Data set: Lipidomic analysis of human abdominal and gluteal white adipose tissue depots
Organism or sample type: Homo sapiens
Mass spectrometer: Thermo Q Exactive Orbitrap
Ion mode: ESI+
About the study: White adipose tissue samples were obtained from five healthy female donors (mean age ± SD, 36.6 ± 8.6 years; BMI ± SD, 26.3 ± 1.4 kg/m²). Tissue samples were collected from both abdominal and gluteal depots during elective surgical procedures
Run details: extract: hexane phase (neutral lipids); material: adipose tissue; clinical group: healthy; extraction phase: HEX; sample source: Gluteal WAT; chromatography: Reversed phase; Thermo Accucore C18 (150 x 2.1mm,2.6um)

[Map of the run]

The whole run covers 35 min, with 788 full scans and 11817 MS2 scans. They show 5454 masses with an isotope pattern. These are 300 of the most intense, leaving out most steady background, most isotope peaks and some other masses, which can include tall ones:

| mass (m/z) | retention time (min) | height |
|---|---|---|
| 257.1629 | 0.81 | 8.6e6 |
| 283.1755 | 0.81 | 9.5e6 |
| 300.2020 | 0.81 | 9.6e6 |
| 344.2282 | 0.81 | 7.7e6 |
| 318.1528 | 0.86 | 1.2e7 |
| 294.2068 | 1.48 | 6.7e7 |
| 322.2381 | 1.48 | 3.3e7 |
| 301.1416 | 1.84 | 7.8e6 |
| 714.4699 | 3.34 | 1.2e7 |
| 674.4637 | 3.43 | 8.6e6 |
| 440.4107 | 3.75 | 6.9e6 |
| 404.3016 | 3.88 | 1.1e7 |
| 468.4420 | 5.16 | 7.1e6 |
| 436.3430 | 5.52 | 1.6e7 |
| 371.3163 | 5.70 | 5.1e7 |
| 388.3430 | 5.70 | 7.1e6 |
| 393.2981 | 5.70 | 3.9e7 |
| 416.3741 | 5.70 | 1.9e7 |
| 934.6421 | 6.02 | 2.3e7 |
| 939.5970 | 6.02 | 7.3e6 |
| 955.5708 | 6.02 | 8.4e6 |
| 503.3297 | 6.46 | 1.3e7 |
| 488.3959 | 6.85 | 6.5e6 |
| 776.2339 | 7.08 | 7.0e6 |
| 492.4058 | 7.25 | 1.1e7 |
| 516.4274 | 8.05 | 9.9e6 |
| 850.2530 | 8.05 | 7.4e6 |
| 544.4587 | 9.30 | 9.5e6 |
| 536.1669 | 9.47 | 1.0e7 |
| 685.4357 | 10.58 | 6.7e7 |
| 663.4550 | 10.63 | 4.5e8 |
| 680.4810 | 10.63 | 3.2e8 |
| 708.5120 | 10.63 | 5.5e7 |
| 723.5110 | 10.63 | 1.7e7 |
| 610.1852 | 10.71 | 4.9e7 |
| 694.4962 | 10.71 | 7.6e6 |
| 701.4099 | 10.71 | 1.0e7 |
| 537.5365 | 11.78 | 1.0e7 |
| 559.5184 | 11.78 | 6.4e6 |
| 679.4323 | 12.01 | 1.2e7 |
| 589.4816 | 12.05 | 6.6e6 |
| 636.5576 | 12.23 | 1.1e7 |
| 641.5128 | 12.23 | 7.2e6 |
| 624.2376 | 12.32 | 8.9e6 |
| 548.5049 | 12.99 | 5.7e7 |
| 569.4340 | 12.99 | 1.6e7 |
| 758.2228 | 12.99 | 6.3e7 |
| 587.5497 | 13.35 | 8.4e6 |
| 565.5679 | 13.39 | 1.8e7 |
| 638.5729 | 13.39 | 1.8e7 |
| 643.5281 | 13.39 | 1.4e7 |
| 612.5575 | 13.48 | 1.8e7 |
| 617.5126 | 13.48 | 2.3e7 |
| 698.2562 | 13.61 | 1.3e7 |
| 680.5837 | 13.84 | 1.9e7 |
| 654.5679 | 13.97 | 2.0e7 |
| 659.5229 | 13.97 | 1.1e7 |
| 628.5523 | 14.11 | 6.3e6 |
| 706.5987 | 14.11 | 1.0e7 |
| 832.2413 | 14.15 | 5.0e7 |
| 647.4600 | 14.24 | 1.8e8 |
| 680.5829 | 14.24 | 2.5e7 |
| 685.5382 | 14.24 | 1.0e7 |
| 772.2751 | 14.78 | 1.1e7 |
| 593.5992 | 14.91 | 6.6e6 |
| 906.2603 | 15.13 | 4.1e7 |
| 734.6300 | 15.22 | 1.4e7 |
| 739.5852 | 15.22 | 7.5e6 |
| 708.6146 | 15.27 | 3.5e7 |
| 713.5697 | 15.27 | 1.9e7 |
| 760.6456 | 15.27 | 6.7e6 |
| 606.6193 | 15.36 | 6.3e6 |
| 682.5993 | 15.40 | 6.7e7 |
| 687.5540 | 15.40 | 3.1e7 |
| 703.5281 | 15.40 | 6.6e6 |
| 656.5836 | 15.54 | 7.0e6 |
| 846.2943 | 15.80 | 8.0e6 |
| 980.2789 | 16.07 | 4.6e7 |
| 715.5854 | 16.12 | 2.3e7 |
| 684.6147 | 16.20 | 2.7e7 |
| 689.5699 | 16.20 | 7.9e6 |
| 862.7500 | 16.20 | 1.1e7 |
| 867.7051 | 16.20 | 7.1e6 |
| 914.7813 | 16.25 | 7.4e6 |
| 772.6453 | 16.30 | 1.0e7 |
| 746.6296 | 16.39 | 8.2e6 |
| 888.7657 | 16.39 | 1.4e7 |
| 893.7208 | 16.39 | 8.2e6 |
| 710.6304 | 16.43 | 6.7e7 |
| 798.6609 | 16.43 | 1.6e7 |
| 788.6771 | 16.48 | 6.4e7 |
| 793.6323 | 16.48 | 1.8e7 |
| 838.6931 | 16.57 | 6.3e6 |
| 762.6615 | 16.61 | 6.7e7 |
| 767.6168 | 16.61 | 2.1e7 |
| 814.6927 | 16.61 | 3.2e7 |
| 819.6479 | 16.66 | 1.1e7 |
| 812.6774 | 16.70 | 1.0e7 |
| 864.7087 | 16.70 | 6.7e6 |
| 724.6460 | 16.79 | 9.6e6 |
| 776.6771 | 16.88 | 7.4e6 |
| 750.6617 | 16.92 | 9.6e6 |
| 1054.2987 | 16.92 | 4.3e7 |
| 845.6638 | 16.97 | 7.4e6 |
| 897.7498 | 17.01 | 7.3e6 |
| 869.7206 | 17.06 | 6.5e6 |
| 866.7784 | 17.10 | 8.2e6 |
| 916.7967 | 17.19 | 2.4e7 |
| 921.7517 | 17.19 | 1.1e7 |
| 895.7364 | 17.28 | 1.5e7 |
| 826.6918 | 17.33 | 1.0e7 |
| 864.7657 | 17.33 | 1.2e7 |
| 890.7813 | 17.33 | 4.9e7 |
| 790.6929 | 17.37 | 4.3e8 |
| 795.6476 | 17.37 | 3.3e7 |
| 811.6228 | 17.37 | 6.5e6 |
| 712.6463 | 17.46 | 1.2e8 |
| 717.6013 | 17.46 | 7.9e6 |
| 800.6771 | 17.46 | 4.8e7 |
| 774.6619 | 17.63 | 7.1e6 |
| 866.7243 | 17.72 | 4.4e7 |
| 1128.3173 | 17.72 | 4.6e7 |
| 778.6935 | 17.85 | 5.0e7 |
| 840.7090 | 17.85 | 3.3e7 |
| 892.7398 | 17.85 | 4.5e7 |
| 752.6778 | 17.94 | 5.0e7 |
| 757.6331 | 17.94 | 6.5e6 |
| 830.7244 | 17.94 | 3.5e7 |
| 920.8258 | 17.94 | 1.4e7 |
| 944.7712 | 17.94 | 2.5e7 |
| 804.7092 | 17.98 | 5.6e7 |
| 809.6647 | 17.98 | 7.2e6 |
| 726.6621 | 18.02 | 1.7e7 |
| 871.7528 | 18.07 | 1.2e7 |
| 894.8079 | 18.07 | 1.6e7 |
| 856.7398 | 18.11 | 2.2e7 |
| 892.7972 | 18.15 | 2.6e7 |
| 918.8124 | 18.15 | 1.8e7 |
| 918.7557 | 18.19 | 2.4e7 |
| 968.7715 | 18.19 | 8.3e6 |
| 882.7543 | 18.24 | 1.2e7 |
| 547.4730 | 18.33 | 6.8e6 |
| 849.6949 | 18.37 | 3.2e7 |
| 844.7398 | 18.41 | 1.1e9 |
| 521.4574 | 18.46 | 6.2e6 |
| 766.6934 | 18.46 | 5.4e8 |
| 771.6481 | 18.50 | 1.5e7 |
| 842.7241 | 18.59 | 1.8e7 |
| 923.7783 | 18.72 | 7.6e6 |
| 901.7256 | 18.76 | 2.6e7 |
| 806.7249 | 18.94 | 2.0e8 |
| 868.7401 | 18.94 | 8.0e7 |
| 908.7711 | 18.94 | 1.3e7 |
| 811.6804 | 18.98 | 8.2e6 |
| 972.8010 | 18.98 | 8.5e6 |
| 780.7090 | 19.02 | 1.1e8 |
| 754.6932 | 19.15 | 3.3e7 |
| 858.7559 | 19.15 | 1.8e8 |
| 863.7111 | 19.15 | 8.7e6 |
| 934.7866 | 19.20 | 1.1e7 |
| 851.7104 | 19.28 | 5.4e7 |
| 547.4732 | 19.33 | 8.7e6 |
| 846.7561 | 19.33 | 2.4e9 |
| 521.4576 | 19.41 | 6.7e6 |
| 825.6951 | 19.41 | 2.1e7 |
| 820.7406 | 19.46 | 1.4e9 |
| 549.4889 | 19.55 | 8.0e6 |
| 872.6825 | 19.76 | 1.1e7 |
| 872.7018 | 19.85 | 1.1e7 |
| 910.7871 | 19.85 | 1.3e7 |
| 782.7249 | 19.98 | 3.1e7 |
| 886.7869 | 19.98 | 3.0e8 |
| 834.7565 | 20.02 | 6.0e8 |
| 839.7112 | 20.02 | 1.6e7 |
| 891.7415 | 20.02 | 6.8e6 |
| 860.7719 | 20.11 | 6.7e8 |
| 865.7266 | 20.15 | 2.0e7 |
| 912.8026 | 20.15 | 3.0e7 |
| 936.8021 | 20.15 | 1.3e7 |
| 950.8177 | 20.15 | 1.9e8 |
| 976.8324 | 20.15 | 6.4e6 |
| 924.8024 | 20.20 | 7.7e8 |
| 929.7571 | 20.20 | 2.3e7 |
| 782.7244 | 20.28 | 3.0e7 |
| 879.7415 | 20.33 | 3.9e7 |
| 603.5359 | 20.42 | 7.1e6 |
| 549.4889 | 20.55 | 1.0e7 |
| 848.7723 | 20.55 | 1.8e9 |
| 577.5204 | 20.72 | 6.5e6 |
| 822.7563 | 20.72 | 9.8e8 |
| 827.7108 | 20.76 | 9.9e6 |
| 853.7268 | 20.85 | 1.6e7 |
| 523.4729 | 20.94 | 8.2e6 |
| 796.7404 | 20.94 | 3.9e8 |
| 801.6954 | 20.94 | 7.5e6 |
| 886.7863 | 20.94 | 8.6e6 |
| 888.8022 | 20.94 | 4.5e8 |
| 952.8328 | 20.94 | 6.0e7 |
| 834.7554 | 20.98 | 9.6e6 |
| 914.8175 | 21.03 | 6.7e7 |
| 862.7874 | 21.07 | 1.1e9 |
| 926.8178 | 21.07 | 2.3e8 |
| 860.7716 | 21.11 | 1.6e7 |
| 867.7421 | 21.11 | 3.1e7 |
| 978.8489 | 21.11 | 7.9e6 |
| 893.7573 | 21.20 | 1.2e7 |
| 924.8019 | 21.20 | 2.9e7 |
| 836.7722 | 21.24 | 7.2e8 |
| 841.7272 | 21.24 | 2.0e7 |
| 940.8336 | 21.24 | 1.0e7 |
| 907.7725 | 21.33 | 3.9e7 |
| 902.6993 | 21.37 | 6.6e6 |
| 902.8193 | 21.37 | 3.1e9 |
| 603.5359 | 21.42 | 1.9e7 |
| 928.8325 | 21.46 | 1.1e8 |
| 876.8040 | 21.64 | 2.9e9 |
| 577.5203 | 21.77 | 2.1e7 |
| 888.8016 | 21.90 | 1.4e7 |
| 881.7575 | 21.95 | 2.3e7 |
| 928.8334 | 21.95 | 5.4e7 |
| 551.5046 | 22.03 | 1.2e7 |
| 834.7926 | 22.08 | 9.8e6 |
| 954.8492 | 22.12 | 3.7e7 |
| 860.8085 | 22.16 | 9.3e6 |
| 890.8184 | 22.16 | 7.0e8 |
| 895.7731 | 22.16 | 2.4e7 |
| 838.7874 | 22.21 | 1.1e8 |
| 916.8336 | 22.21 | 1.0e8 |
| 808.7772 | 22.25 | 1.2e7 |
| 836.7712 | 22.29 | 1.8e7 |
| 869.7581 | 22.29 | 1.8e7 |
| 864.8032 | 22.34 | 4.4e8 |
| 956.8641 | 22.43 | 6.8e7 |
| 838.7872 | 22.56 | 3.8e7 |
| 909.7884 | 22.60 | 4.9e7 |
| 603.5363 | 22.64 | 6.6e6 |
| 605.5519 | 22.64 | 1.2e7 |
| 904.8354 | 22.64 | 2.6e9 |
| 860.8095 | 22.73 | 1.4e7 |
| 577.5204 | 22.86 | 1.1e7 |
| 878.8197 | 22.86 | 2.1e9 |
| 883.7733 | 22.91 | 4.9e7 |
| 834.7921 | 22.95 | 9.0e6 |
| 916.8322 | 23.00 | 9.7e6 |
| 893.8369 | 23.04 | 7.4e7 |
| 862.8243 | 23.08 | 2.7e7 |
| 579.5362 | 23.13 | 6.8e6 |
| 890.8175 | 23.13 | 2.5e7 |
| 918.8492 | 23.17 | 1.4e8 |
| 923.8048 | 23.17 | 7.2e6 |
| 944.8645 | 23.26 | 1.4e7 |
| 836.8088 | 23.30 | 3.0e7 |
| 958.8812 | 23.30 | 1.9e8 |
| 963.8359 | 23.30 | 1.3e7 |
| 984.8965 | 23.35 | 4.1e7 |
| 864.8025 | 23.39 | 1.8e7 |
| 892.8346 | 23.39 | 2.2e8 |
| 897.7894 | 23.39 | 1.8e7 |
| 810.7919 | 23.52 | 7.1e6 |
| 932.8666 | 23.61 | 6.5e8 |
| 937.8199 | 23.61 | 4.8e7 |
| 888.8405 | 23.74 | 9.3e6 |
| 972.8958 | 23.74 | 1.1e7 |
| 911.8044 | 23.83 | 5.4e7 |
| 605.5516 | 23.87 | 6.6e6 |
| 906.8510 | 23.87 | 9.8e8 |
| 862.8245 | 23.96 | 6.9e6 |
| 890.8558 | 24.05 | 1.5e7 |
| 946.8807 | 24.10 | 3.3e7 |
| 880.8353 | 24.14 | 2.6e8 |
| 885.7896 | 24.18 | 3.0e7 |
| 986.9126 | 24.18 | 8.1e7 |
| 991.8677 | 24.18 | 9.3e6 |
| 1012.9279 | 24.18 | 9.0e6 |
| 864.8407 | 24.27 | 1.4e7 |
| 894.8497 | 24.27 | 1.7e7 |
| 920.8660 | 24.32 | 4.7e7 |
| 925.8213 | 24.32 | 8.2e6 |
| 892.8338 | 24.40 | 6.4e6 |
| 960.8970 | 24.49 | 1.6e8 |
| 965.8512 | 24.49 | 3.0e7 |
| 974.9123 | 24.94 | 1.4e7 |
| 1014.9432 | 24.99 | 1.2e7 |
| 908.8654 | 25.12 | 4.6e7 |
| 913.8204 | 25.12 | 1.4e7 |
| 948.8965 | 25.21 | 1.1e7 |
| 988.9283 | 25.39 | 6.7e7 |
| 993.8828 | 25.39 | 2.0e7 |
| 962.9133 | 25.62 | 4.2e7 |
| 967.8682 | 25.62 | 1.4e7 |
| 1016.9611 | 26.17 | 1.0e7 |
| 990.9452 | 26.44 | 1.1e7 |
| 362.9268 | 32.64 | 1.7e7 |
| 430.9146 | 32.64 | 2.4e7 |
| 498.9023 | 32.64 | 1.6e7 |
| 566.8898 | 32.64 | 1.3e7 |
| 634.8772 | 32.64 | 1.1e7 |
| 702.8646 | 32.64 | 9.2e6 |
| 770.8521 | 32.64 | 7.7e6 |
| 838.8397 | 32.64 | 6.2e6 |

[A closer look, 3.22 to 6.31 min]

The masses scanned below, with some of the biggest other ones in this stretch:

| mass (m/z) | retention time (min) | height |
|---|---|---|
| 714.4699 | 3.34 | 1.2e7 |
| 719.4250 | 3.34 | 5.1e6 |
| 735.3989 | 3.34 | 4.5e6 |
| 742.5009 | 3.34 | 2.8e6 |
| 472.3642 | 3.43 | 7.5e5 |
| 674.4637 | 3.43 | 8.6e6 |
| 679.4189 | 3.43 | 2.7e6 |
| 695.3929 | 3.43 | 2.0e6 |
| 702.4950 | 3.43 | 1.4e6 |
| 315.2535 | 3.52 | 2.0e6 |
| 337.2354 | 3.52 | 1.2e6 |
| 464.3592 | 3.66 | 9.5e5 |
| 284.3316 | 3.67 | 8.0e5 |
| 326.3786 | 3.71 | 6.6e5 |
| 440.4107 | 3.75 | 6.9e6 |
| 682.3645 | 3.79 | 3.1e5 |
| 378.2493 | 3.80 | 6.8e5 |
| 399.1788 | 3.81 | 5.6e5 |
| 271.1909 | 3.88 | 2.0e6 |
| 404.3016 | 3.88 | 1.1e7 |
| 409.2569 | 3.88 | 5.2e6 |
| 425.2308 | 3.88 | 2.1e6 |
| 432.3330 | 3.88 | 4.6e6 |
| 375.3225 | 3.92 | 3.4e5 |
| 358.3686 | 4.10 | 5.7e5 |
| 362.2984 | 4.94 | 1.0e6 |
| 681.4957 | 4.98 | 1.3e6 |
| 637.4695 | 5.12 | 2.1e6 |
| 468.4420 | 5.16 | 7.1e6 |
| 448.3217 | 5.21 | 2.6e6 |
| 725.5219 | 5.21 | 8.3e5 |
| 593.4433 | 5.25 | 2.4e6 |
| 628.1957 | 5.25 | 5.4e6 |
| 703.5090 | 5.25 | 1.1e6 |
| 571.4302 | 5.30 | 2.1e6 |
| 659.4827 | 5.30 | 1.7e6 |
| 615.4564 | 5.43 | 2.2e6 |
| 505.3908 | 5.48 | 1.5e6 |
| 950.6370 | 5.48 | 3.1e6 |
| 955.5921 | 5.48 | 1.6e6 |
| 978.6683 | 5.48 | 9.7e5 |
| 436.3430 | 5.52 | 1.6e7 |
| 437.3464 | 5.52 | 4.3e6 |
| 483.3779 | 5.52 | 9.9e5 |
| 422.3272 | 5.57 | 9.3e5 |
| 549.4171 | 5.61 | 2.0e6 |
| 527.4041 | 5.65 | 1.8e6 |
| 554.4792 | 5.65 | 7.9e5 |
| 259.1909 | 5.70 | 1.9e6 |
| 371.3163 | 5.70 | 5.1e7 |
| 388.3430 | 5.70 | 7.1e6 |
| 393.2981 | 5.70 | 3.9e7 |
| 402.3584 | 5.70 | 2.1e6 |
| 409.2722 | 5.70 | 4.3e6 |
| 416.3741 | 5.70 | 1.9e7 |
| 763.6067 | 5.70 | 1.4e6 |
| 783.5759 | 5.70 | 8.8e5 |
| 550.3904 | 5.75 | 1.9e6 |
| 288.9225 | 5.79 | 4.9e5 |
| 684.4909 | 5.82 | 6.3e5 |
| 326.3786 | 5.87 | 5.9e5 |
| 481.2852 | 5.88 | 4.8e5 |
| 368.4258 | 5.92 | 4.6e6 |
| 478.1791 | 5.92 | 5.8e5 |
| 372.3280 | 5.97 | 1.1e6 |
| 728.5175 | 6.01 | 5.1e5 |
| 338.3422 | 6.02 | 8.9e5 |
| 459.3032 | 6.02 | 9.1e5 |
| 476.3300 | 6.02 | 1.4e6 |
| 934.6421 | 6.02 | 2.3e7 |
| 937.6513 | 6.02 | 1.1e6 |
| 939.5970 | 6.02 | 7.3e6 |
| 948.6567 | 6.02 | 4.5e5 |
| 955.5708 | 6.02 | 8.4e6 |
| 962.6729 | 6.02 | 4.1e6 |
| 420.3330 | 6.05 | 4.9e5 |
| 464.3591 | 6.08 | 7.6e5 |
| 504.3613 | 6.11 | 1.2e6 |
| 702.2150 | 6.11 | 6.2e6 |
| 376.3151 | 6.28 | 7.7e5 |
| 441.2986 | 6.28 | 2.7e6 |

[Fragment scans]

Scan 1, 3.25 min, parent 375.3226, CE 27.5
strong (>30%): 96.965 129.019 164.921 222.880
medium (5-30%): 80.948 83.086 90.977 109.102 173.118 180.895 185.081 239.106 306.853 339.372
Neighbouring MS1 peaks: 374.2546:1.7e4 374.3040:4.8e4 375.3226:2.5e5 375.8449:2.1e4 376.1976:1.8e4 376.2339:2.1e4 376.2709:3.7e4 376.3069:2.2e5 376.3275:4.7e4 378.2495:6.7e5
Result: By mass alone: 109.102 C8H13+, 83.086 C6H11+. Formula: undetermined. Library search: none.

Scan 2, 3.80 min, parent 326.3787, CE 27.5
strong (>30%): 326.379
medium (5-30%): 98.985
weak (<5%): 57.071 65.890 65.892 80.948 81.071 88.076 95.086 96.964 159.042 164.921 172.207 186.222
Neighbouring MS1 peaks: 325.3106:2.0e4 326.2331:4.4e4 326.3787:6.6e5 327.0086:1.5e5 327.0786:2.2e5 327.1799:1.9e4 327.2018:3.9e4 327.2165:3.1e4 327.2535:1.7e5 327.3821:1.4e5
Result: Best ion formula, uncertain: C22H48N+.

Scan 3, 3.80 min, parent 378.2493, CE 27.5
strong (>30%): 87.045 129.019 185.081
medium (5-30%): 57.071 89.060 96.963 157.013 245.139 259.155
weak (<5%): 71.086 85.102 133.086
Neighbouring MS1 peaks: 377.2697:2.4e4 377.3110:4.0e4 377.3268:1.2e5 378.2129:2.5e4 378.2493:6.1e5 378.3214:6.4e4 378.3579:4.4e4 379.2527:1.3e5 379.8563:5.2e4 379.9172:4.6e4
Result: Likely Tributyl citrate, CCCCOC(=O)CC(O)(CC(=O)OCCCC)C(=O)OCCCC (C18H32O7, [M+NH4]+). (p = 0.71). Likely class: Carboxylic acids and derivatives.
Peaks: 259.155 C13H23O5+; 245.139 C12H21O5+ from *C(O)(CC(=O)OCCCC)C(=O)OCCCC; 185.081 C9H13O4+; 157.013 C6H5O5+; 133.086 C6H13O3+; 129.019 C5H5O4+; 89.060 C4H9O2+; 87.045 C4H7O2+; 85.102 C6H13+; 71.086 C5H11+; 57.071 C4H9+ from *CCCC
Structure candidates for C18H32O7 [M+NH4]+, most likely first: Tributyl citrate, CCCCOC(=O)CC(O)(CC(=O)OCCCC)C(=O)OCCCC: 0.71; tris(2-methylpropyl) 2-hydroxypropane-1,2,3-tricarboxylate, CC(C)COC(=O)CC(O)(CC(=O)OCC(C)C)C(=O)OCC(C)C: 0.05; dibutyl 2-(1-butylperoxyethenyl)-2-hydroxybutanedioate, C=C(OOCCCC)C(O)(CC(=O)OCCCC)C(=O)OCCCC: 0.03; none of these: 0.21

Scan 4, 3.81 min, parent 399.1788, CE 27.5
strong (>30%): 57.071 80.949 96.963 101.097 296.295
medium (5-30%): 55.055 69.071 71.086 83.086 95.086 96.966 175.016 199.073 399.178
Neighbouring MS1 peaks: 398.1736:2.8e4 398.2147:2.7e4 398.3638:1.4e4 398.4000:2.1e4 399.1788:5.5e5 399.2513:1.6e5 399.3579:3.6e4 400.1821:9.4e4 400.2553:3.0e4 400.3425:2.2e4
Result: Ion formula C18H32KO7+; adduct and structure open. (p = 0.97). Likely class: Carboxylic acids and derivatives. Another ion of the same compound would help confirm this.
Peaks: 399.178 C18H32KO7+ precursor; 199.073 C8H16KO3+; 175.016 C8H8KO2+; 101.097 C6H13O+; 95.086 C7H11+; 83.086 C6H11+; 71.086 C5H11+; 69.071 C5H9+; 57.071 C4H9+; 55.055 C4H7+

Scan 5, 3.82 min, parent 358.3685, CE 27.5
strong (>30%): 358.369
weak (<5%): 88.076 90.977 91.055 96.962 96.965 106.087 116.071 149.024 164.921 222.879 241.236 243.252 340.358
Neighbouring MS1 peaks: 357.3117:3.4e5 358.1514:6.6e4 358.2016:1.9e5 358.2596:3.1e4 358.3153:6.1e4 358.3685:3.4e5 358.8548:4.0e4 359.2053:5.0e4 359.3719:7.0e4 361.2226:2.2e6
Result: Ion formula C22H48NO2+; adduct and structure open. This scan alone may not settle the call. The spectrum may be mixed.

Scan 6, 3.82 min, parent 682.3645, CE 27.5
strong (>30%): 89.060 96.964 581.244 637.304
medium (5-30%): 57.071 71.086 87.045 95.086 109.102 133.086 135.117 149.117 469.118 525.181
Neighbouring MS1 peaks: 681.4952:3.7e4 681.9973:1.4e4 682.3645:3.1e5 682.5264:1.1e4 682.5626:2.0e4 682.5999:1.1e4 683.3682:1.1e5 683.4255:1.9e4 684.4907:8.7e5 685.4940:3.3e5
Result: By mass alone: 133.086 C6H13O3+, 109.102 C8H13+, 95.086 C7H11+, 89.060 C4H9O2+, 87.045 C4H7O2+, 71.086 C5H11+, 57.071 C4H9+. Commonly read as 133.086 (polyethylene glycol unit), 89.060 (polyethylene glycol unit), though other structures fit. Formula: undetermined. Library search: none.

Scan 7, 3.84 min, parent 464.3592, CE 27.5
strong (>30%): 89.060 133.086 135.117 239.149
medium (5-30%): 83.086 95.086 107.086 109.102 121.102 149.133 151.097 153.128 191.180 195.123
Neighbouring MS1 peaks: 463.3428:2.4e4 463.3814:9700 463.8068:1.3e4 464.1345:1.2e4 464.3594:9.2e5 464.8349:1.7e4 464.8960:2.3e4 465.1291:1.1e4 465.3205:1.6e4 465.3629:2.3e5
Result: Best ion formula, uncertain: C24H50NO7+. This spectrum alone may not be enough to confirm it. (p = 0.81).
Peaks: 239.149 C10H23O6+; 195.123 C8H19O5+; 191.180 C14H23+; 153.128 C10H17O+; 151.097 C6H15O4+; 109.102 C8H13+; 107.086 C8H11+; 95.086 C7H11+; 83.086 C6H11+
Structure candidates for C24H46O7 [M+NH4]+, most likely first: Tetraethylene glycol di(2-ethylhexanoate), CCCCC(CC)C(=O)OCCOCCOCCOCCOC(=O)C(CC)CCCC: 0.48; 2-[2-[2-(2-octanoyloxyethoxy)ethoxy]ethoxy]ethyl octanoate, CCCCCCCC(=O)OCCOCCOCCOCCOC(=O)CCCCCCC: 0.03; none of these: 0.49

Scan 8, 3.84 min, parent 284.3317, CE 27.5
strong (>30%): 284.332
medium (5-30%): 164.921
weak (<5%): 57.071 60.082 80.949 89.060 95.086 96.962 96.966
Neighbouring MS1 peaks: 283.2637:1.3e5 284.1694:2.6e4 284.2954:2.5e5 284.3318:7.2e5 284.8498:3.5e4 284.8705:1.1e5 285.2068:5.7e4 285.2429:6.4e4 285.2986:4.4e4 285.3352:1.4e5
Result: Best ion formula, uncertain: C19H42N+. This spectrum alone may not be enough to confirm it.

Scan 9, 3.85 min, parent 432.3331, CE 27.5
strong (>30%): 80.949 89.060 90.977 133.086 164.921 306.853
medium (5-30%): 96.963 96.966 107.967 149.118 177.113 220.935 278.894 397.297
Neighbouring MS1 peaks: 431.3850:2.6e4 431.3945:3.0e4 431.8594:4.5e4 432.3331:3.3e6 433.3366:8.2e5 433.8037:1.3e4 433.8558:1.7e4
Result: Best ion formula, uncertain: C23H46NO6+. This spectrum alone may not be enough to confirm it.

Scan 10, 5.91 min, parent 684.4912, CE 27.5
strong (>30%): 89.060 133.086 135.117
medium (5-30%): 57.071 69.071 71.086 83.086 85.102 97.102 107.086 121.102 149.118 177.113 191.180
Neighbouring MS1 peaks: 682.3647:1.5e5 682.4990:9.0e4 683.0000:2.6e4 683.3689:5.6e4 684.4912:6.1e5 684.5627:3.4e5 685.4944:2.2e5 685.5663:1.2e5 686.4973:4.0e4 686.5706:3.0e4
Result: Best ion formula, uncertain: C34H70NO12+. (p = 0.70).
Peaks: 191.180 C14H23+; 177.113 C8H17O4+; 133.086 C6H13O3+; 107.086 C8H11+; 97.102 C7H13+; 89.060 C4H9O2+; 85.102 C6H13+; 83.086 C6H11+; 71.086 C5H11+; 69.071 C5H9+; 57.071 C4H9+
Structure candidates for C34H66O12 [M+NH4]+, most likely first: CC(C)CC(C)(C#CC(C)(CC(C)C)OCCOCCOCCOCCOCCO)OCCOCCOCCOCCOCCO: 0.35; none of these: 0.65

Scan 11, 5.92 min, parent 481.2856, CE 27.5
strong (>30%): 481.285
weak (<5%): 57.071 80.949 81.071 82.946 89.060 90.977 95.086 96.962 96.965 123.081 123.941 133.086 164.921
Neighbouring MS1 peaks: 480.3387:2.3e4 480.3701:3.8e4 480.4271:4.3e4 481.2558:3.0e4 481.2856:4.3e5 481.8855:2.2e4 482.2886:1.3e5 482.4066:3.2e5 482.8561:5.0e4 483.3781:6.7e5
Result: Best ion formula, uncertain: C28H43NaO3P+. Another ion of the same compound would help confirm this.

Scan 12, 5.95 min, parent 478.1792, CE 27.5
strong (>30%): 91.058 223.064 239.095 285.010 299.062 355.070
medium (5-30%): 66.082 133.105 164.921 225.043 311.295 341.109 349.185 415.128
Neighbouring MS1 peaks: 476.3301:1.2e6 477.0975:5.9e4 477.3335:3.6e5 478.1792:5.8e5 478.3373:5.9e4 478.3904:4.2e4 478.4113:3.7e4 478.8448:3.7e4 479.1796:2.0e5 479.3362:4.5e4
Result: Likely siloxane background ion. (p = 0.95)

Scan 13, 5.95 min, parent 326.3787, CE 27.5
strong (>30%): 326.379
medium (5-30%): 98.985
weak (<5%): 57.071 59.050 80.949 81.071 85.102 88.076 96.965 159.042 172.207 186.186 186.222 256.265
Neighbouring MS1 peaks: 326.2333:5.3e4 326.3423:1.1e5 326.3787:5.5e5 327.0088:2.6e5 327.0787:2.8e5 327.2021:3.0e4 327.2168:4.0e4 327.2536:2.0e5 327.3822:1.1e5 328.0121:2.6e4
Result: Best ion formula, uncertain: C22H48N+.

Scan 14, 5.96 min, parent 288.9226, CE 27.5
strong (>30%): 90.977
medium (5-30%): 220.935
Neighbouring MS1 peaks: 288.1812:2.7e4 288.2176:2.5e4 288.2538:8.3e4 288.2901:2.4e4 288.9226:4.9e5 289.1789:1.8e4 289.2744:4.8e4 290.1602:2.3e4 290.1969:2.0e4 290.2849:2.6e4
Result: Likely inorganic or metal-containing ion. (p = 0.80)

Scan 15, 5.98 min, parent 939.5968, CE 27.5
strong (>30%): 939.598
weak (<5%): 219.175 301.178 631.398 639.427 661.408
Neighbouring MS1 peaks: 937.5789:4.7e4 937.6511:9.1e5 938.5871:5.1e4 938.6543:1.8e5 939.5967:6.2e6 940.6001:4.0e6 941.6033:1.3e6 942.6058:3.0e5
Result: [M+Na]+ of C56H84O10; best candidate, uncertain: CC(C)(C)c1cc(CCC(=O)OCC(CO)(COC(=O)CCc2cc(C(C)(C)C)c(O)c(C(C)(C)C)c2)COC(=O)CCc2cc(C(C)(C)C)c(O)c(C(C)(C)C)c2)cc(C(C)(C)C)c1O. (p = 0.62). Likely class: Benzene and substituted derivatives.
Peaks: 939.598 C56H84NaO10+ precursor; 661.408 C39H58NaO7+; 631.398 C38H56NaO6+; 301.178 C17H26NaO3+; 219.175 C15H23O+
Structure candidates for C56H84O10 [M+Na]+, most likely first: CC(C)(C)c1cc(CCC(=O)OCC(CO)(COC(=O)CCc2cc(C(C)(C)C)c(O)c(C(C)(C)C)c2)COC(=O)CCc2cc(C(C)(C)C)c(O)c(C(C)(C)C)c2)cc(C(C)(C)C)c1O: 0.62; none of these: 0.38

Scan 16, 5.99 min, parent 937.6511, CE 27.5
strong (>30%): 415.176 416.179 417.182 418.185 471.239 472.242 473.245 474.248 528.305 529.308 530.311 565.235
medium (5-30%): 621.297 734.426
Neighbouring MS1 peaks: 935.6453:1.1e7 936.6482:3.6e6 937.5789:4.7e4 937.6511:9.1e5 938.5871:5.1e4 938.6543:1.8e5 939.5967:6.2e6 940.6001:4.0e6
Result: Formula: undetermined. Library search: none.

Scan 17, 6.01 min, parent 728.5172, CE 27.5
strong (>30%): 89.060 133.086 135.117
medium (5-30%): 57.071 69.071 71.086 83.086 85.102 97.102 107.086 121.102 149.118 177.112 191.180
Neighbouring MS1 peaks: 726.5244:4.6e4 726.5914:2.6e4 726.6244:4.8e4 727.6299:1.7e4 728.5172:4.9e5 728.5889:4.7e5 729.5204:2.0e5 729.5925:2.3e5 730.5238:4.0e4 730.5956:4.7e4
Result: Best ion formula, uncertain: C36H74NO13+. This spectrum alone may not be enough to confirm it. (p = 0.81).
Peaks: 191.180 C14H23+; 177.112 C8H17O4+; 133.086 C6H13O3+; 107.086 C8H11+; 97.102 C7H13+; 89.060 C4H9O2+; 85.102 C6H13+; 83.086 C6H11+; 71.086 C5H11+; 69.071 C5H9+; 57.071 C4H9+
Structure candidates for C36H70O13 [M+NH4]+, most likely first: CCCCCCCCCC(=O)OCCOCCOCCOCCOCCOCCOCCOCCOCCOCCOC(=O)CCCCC: 0.12; CCCCC(CC)C(=O)OCCOCCOCCOCCOCCOCCOCCOCCOCCOCCOC(=O)C(CC)CCCC: 0.08; CCCCCCCC(=O)OCCOCCOCCOCCOCCOCCOCCOCCOCCOCCOC(=O)C(CC)CCCC: 0.04; none of these: 0.76

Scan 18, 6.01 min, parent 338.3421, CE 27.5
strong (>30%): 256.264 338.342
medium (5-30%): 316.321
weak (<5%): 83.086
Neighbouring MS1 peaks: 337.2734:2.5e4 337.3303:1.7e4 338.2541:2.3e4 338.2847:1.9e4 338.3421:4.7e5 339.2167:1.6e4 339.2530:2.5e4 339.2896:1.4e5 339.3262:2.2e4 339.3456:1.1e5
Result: Likely formula C22H43NO ([M+H]+, ion C22H44NO+). (p = 0.73).
Peaks: 338.342 C22H44NO+ precursor; 256.264 C16H34NO+; 83.086 C6H11+
Structure candidates for C22H43NO [M+H]+, most likely first: N-cyclohexylhexadecanamide, CCCCCCCCCCCCCCCC(=O)NC1CCCCC1: 0.11; none of these: 0.89

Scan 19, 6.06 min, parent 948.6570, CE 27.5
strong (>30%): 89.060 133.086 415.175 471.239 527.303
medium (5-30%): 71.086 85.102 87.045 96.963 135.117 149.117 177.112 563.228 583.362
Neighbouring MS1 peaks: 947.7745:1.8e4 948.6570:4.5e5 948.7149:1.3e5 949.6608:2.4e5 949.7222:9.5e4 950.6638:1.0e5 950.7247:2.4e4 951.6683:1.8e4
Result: By mass alone: 133.086 C6H13O3+, 89.060 C4H9O2+, 87.045 C4H7O2+, 85.102 C6H13+, 71.086 C5H11+. Commonly read as 133.086 (polyethylene glycol unit), 89.060 (polyethylene glycol unit), though other structures fit. Formula: undetermined. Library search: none.

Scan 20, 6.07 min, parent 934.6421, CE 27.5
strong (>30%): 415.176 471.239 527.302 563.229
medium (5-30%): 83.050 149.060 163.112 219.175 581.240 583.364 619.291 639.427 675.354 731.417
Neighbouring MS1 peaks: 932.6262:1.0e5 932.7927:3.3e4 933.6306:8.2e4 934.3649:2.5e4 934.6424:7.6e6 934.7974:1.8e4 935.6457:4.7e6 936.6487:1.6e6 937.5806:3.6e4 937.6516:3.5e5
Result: Comes out with scan 15, and the two masses fit one molecule, C56H84O10, as [M+Na]+ there and [M+NH4]+ here. [M+NH4]+ of C56H84O10; best candidate, uncertain: CC(C)(C)c1cc(CCC(=O)OCC(CO)(COC(=O)CCc2cc(C(C)(C)C)c(O)c(C(C)(C)C)c2)COC(=O)CCc2cc(C(C)(C)C)c(O)c(C(C)(C)C)c2)cc(C(C)(C)C)c1O. (p = 0.70).
Peaks: 639.427 C39H59O7+; 583.364 C35H51O7+; 581.240 C32H37O10+; 527.302 C31H43O7+; 471.239 C27H35O7+; 415.176 C23H27O7+; 219.175 C15H23O+; 163.112 C11H15O+; 149.060 C9H9O2+; 83.050 C5H7O+
Structure candidates for C56H84O10 [M+NH4]+, most likely first: CC(C)(C)c1cc(CCC(=O)OCC(CO)(COC(=O)CCc2cc(C(C)(C)C)c(O)c(C(C)(C)C)c2)COC(=O)CCc2cc(C(C)(C)C)c(O)c(C(C)(C)C)c2)cc(C(C)(C)C)c1O: 0.70; none of these: 0.30

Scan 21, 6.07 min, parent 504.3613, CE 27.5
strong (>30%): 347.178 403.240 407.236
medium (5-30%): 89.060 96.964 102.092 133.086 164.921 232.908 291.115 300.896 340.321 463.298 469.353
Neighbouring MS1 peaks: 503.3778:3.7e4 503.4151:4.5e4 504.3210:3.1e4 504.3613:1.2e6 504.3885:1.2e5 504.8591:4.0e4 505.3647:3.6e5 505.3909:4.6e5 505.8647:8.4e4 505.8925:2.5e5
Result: By mass alone: 133.086 C6H13O3+, 102.092 C5H12NO+, 89.060 C4H9O2+. Formula: undetermined. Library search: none.

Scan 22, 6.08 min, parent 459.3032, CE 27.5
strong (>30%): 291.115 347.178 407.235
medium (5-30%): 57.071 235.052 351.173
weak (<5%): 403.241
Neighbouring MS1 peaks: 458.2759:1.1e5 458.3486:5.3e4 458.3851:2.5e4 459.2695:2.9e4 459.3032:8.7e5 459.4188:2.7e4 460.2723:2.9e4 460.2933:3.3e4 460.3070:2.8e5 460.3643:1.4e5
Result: [M+H]+ of C28H43O3P; best candidate, uncertain: bis(2,4-ditert-butylphenyl) hydrogen phosphite, CC(C)(C)c1ccc(OP(O)Oc2ccc(C(C)(C)C)cc2C(C)(C)C)c(C(C)(C)C)c1. (p = 0.60). Likely class: Benzene and substituted derivatives.
Peaks: 403.241 C24H36O3P+; 347.178 C20H28O3P+; 291.115 C16H20O3P+; 235.052 C12H12O3P+; 57.071 C4H9+
Structure candidates for C28H43O3P [M+H]+, most likely first: bis(2,4-ditert-butylphenyl) hydrogen phosphite, CC(C)(C)c1ccc(OP(O)Oc2ccc(C(C)(C)C)cc2C(C)(C)C)c(C(C)(C)C)c1: 0.60; none of these: 0.40

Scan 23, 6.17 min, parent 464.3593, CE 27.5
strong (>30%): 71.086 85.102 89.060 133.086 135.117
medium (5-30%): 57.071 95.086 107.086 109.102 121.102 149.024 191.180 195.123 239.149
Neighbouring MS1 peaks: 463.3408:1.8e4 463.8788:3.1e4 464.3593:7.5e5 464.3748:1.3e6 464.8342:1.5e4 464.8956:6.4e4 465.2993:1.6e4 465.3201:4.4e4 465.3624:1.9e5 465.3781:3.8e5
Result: Best ion formula, uncertain: C24H50NO7+. This spectrum alone may not be enough to confirm it. (p = 0.81) The spectrum may be mixed.
Peaks: 239.149 C10H23O6+; 195.123 C8H19O5+; 191.180 C14H23+; 149.024 C8H5O3+; 109.102 C8H13+; 107.086 C8H11+; 95.086 C7H11+; 85.102 C6H13+; 71.086 C5H11+; 57.071 C4H9+
Structure candidates for C24H46O7 [M+NH4]+, most likely first: Tetraethylene glycol di(2-ethylhexanoate), CCCCC(CC)C(=O)OCCOCCOCCOCCOC(=O)C(CC)CCCC: 0.48; 2-[2-[2-(2-octanoyloxyethoxy)ethoxy]ethoxy]ethyl octanoate, CCCCCCCC(=O)OCCOCCOCCOCCOC(=O)CCCCCCC: 0.03; none of these: 0.49

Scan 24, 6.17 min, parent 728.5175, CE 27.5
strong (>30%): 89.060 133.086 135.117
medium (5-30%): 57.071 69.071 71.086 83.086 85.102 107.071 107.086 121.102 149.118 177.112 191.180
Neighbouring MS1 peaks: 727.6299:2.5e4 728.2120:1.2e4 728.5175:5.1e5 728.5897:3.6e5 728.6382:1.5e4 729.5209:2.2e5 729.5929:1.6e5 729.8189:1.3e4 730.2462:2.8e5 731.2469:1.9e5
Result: Best ion formula, uncertain: C36H74NO13+. This spectrum alone may not be enough to confirm it. (p = 0.81).
Peaks: 191.180 C14H23+; 177.112 C8H17O4+; 133.086 C6H13O3+; 107.086 C8H11+; 107.071 C4H11O3+; 89.060 C4H9O2+; 85.102 C6H13+; 83.086 C6H11+; 71.086 C5H11+; 69.071 C5H9+; 57.071 C4H9+
Structure candidates for C36H70O13 [M+NH4]+, most likely first: CCCCCCCCCC(=O)OCCOCCOCCOCCOCCOCCOCCOCCOCCOCCOC(=O)CCCCC: 0.12; CCCCC(CC)C(=O)OCCOCCOCCOCCOCCOCCOCCOCCOCCOCCOC(=O)C(CC)CCCC: 0.08; CCCCCCCC(=O)OCCOCCOCCOCCOCCOCCOCCOCCOCCOCCOC(=O)C(CC)CCCC: 0.04; none of these: 0.76

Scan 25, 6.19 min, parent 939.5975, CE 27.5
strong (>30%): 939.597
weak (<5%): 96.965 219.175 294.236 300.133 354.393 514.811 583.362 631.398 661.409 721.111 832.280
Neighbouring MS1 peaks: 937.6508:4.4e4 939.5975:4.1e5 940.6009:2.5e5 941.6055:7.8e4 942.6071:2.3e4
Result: [M+Na]+ of C56H84O10; best candidate, uncertain: CC(C)(C)c1cc(CCC(=O)OCC(CO)(COC(=O)CCc2cc(C(C)(C)C)c(O)c(C(C)(C)C)c2)COC(=O)CCc2cc(C(C)(C)C)c(O)c(C(C)(C)C)c2)cc(C(C)(C)C)c1O. (p = 0.70).
Peaks: 939.597 C56H84NaO10+ precursor; 661.409 C39H58NaO7+; 631.398 C38H56NaO6+; 583.362 C33H52NaO7+; 294.236 C22H30+•; 219.175 C15H23O+
Structure candidates for C56H84O10 [M+Na]+, most likely first: CC(C)(C)c1cc(CCC(=O)OCC(CO)(COC(=O)CCc2cc(C(C)(C)C)c(O)c(C(C)(C)C)c2)COC(=O)CCc2cc(C(C)(C)C)c(O)c(C(C)(C)C)c2)cc(C(C)(C)C)c1O: 0.70; none of these: 0.30

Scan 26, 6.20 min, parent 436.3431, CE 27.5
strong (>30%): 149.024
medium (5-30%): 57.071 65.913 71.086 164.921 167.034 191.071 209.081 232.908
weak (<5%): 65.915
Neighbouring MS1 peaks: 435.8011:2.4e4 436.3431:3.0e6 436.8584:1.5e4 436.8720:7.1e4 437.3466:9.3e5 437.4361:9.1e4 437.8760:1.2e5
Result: [M+NH4]+ of C26H42O4; a weak lead is Diisononyl phthalate, CC(C)CCCCCCOC(=O)c1ccccc1C(=O)OCCCCCCC(C)C or something close to it. (p = 0.67). Likely class: Benzene and substituted derivatives.
Peaks: 209.081 C11H13O4+; 191.071 C11H11O3+; 167.034 C8H7O4+; 149.024 C8H5O3+; 71.086 C5H11+; 57.071 C4H9+
Structure candidates for C26H42O4 [M+NH4]+, most likely first: Diisononyl phthalate, CC(C)CCCCCCOC(=O)c1ccccc1C(=O)OCCCCCCC(C)C: 0.27; 3-O-pentadecyl 1-O-propyl benzene-1,3-dicarboxylate, CCCCCCCCCCCCCCCOC(=O)c1cccc(C(=O)OCCC)c1: 0.03; Dinonyl phthalate, CCCCCCCCCOC(=O)c1ccccc1C(=O)OCCCCCCCCC: 0.03; Octyl decyl phthalate, CCCCCCCCCCOC(=O)c1ccccc1C(=O)OCCCCCCCC: 0.03; none of these: 0.64

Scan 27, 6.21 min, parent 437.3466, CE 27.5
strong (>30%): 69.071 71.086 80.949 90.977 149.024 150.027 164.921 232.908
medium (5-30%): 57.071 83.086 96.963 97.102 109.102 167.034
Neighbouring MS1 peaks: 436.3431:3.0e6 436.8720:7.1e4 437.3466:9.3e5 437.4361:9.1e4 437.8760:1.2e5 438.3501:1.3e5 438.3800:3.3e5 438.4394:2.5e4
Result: [M+NH4]+ of C26H42O4; a weak lead is Diisononyl phthalate, CC(C)CCCCCCOC(=O)c1ccccc1C(=O)OCCCCCCC(C)C or something close to it. (p = 0.63) Likely class: Benzene and substituted derivatives. The selected precursor is its M+1 isotope peak.

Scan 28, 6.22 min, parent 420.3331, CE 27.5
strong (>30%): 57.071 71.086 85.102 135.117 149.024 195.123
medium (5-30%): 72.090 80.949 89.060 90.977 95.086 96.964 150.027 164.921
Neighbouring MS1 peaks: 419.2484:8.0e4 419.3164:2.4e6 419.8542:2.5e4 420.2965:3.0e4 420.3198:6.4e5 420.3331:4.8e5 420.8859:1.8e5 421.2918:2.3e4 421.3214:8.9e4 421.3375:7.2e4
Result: Best ion formula, uncertain: C22H46NO6+. (p = 0.62) The spectrum may be mixed.
Peaks: 195.123 C8H19O5+; 95.086 C7H11+; 85.102 C6H13+; 71.086 C5H11+; 57.071 C4H9+

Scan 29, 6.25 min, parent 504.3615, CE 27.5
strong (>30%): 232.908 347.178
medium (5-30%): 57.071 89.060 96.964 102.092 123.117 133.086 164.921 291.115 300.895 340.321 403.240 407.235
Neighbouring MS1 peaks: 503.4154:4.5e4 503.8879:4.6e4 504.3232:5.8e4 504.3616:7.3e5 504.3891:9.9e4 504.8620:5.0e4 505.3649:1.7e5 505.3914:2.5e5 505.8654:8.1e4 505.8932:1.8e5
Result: By mass alone: 133.086 C6H13O3+, 102.092 C5H12NO+, 89.060 C4H9O2+, 57.071 C4H9+. Commonly read as 133.086 (polyethylene glycol unit), 89.060 (polyethylene glycol unit), though other structures fit. Formula: undetermined. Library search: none.

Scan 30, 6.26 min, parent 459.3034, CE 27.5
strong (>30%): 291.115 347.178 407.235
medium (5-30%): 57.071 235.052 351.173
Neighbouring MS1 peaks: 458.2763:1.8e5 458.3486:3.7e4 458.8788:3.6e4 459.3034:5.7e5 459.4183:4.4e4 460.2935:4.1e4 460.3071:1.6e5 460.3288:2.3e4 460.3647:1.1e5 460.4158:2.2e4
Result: [M+H]+ of C28H43O3P; best candidate, uncertain: bis(2,4-ditert-butylphenyl) hydrogen phosphite, CC(C)(C)c1ccc(OP(O)Oc2ccc(C(C)(C)C)cc2C(C)(C)C)c(C(C)(C)C)c1. (p = 0.60). Likely class: Benzene and substituted derivatives.
Peaks: 347.178 C20H28O3P+; 291.115 C16H20O3P+; 235.052 C12H12O3P+; 57.071 C4H9+
Structure candidates for C28H43O3P [M+H]+, most likely first: bis(2,4-ditert-butylphenyl) hydrogen phosphite, CC(C)(C)c1ccc(OP(O)Oc2ccc(C(C)(C)C)cc2C(C)(C)C)c(C(C)(C)C)c1: 0.60; none of these: 0.40

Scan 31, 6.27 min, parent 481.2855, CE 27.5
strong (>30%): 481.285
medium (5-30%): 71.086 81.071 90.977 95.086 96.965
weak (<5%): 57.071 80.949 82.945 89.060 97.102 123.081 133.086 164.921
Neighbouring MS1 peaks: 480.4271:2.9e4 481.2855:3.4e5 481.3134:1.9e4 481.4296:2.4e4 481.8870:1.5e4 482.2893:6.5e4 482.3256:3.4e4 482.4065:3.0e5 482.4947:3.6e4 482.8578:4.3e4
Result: Best ion formula, uncertain: C28H43NaO3P+. Another ion of the same compound would help confirm this.

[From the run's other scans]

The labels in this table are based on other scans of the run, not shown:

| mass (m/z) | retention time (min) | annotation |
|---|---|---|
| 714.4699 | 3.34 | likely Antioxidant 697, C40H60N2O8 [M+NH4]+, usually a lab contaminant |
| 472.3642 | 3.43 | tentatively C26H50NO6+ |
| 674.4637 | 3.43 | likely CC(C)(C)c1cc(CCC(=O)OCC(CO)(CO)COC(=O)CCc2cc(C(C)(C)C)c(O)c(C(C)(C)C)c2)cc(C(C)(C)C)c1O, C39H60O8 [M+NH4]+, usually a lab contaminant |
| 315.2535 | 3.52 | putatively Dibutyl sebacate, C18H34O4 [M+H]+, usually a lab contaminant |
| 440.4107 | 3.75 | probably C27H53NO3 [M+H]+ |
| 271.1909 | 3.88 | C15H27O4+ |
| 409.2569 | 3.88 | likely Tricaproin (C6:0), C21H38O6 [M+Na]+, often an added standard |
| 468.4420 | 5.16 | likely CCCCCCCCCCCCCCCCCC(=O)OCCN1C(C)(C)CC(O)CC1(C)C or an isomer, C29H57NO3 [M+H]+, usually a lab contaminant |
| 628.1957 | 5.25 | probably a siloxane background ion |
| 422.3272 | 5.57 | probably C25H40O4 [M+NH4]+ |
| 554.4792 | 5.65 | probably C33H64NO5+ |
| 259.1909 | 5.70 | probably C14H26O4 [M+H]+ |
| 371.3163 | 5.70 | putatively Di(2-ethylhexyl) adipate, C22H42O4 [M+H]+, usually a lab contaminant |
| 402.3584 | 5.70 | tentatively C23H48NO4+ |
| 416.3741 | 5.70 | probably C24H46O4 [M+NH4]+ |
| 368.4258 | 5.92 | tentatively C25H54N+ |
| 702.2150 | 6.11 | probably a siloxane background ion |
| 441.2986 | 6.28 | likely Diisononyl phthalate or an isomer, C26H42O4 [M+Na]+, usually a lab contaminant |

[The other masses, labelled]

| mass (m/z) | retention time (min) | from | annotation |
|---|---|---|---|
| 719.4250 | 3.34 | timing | probably [M+Na]+ of the molecule that gives 714.4699 (likely Antioxidant 697), usually a lab contaminant |
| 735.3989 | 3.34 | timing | probably [M+K]+ of the molecule that gives 714.4699 (likely Antioxidant 697), usually a lab contaminant |
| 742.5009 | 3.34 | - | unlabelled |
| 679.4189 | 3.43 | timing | probably [M+Na]+ of the molecule that gives 674.4637 (C39H60O8), usually a lab contaminant |
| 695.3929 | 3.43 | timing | probably [M+K]+ of the molecule that gives 674.4637 (C39H60O8), usually a lab contaminant |
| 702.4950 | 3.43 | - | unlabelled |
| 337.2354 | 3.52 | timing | probably [M+Na]+ of the molecule that gives 315.2535 (putatively Dibutyl sebacate), usually a lab contaminant |
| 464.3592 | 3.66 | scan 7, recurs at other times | tentatively C24H50NO7+ (perhaps background, or a peak's tail) |
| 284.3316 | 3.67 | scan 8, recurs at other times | tentatively C19H42N+ (perhaps background, or a peak's tail) |
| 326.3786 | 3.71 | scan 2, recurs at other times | tentatively C22H48N+ (perhaps background, or a peak's tail) |
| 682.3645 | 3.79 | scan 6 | unlabelled |
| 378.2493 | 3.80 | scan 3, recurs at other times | likely Tributyl citrate, C18H32O7 [M+NH4]+, usually a lab contaminant (perhaps background, or a peak's tail) |
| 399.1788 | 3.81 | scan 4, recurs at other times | probably C18H32KO7+ (perhaps background, or a peak's tail) |
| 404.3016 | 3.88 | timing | probably [M+NH4]+ of the molecule that gives 409.2569 (likely Tricaproin (C6:0)), often an added standard |
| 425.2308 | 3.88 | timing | probably [M+K]+ of the molecule that gives 409.2569 (likely Tricaproin (C6:0)), often an added standard |
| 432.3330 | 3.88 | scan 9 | tentatively C23H46NO6+ |
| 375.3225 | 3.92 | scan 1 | unlabelled |
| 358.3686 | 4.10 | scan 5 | probably C22H48NO2+ (the spectrum may be mixed) |
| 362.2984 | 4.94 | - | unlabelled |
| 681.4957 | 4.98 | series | probably a PEG-type polymer or detergent, in a series with steps of C2H4O |
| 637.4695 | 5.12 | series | probably a PEG-type polymer or detergent, in a series with steps of C2H4O |
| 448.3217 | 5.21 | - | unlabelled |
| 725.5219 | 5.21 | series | probably a PEG-type polymer or detergent, in a series with steps of C2H4O |
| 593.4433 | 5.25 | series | probably a PEG-type polymer or detergent, in a series with steps of C2H4O |
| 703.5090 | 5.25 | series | probably a PEG-type polymer or detergent, in a series with steps of C2H4O |
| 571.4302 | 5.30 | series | probably a PEG-type polymer or detergent, in a series with steps of C2H4O |
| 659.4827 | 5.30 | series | probably a PEG-type polymer or detergent, in a series with steps of C2H4O |
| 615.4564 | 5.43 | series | probably a PEG-type polymer or detergent, in a series with steps of C2H4O |
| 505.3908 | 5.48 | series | probably a PEG-type polymer or detergent, in a series with steps of C2H4O |
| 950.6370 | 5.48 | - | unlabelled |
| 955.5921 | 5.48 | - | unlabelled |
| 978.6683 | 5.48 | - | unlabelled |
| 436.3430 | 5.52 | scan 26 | tentatively Diisononyl phthalate or an isomer, C26H42O4 [M+NH4]+, usually a lab contaminant |
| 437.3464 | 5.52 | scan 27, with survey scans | probably an isotope peak of 436.3430 |
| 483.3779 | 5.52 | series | probably a PEG-type polymer or detergent, in a series with steps of C2H4O |
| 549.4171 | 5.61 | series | probably a PEG-type polymer or detergent, in a series with steps of C2H4O |
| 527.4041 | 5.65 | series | probably a PEG-type polymer or detergent, in a series with steps of C2H4O |
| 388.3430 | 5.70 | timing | probably [M+NH4]+ of the molecule that gives 371.3163 (putatively Di(2-ethylhexyl) adipate), usually a lab contaminant |
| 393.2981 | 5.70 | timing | probably [M+Na]+ of the molecule that gives 371.3163 (putatively Di(2-ethylhexyl) adipate), usually a lab contaminant |
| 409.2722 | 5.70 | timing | probably [M+K]+ of the molecule that gives 371.3163 (putatively Di(2-ethylhexyl) adipate), usually a lab contaminant |
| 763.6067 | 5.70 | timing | probably [2M+Na]+ of the molecule that gives 371.3163 (putatively Di(2-ethylhexyl) adipate), usually a lab contaminant |
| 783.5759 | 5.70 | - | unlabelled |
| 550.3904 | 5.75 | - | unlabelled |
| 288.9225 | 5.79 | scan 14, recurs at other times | probably an inorganic or metal-containing ion (perhaps background, or a peak's tail) |
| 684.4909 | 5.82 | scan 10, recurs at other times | tentatively C34H70NO12+ (perhaps background, or a peak's tail) |
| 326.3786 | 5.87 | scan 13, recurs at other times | tentatively C22H48N+ (perhaps background, or a peak's tail) |
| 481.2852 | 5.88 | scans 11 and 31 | tentatively C28H43NaO3P+ |
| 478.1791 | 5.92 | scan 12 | probably a siloxane background ion |
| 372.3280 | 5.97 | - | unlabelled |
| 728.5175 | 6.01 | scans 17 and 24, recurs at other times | tentatively C36H74NO13+ (perhaps background, or a peak's tail) |
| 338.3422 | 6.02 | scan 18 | probably C22H43NO [M+H]+ |
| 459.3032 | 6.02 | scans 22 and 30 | tentatively bis(2,4-ditert-butylphenyl) hydrogen phosphite, C28H43O3P [M+H]+, usually a lab contaminant |
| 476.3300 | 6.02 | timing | probably [M+NH4]+ of the molecule that gives 459.3032 (C28H43O3P), usually a lab contaminant |
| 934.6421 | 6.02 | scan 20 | tentatively CC(C)(C)c1cc(CCC(=O)OCC(CO)(COC(=O)CCc2cc(C(C)(C)C)c(O)c(C(C)(C)C)c2)COC(=O)CCc2cc(C(C)(C)C)c(O)c(C(C)(C)C)c2)cc(C(C)(C)C)c1O, C56H84O10 [M+NH4]+, usually a lab contaminant |
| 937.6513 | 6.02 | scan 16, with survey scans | probably an isotope peak of 934.6421 |
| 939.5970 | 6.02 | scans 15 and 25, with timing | probably [M+Na]+ of the molecule that gives 934.6421 (C56H84O10), usually a lab contaminant |
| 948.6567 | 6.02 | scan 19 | unlabelled |
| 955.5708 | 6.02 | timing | probably [M+K]+ of the molecule that gives 934.6421 (C56H84O10), usually a lab contaminant |
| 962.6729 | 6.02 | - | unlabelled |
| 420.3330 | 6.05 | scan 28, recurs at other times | tentatively C22H46NO6+ (the spectrum may be mixed) (perhaps background, or a peak's tail) |
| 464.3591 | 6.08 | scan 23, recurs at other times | tentatively C24H50NO7+ (the spectrum may be mixed) (perhaps background, or a peak's tail) |
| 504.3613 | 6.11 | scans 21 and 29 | unlabelled |
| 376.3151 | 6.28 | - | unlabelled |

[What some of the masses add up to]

- At 3.34 min, 3 masses probably come from one molecule, likely Antioxidant 697 (C40H60N2O8), usually a lab contaminant: 714.4699 [M+NH4]+, 719.4250 [M+Na]+ and 735.3989 [M+K]+.
- At 3.43 min, 3 masses probably come from one molecule, likely CC(C)(C)c1cc(CCC(=O)OCC(CO)(CO)COC(=O)CCc2cc(C(C)(C)C)c(O)c(C(C)(C)C)c2)cc(C(C)(C)C)c1O (C39H60O8), usually a lab contaminant: 674.4637 [M+NH4]+, 679.4189 [M+Na]+ and 695.3929 [M+K]+.
- At 3.52 min, 2 masses probably come from one molecule, putatively Dibutyl sebacate (C18H34O4), usually a lab contaminant: 315.2535 [M+H]+ and 337.2354 [M+Na]+.
- At 3.88 min, 3 masses probably come from one molecule, likely Tricaproin (C6:0) (C21H38O6), often an added standard: 409.2569 [M+Na]+, 404.3016 [M+NH4]+ and 425.2308 [M+K]+.
- At 5.70 min, 5 masses probably come from one molecule, putatively Di(2-ethylhexyl) adipate (C22H42O4), usually a lab contaminant: 371.3163 [M+H]+, 393.2981 [M+Na]+, 388.3430 [M+NH4]+, 409.2722 [M+K]+ and 763.6067 [2M+Na]+.
- At 6.02 min, 3 masses probably come from one molecule, tentatively CC(C)(C)c1cc(CCC(=O)OCC(CO)(COC(=O)CCc2cc(C(C)(C)C)c(O)c(C(C)(C)C)c2)COC(=O)CCc2cc(C(C)(C)C)c(O)c(C(C)(C)C)c2)cc(C(C)(C)C)c1O (C56H84O10), usually a lab contaminant: 934.6421 [M+NH4]+, 939.5970 [M+Na]+ and 955.5708 [M+K]+.
- At 6.02 min, 2 masses probably come from one molecule, tentatively bis(2,4-ditert-butylphenyl) hydrogen phosphite (C28H43O3P), usually a lab contaminant: 459.3032 [M+H]+ and 476.3300 [M+NH4]+.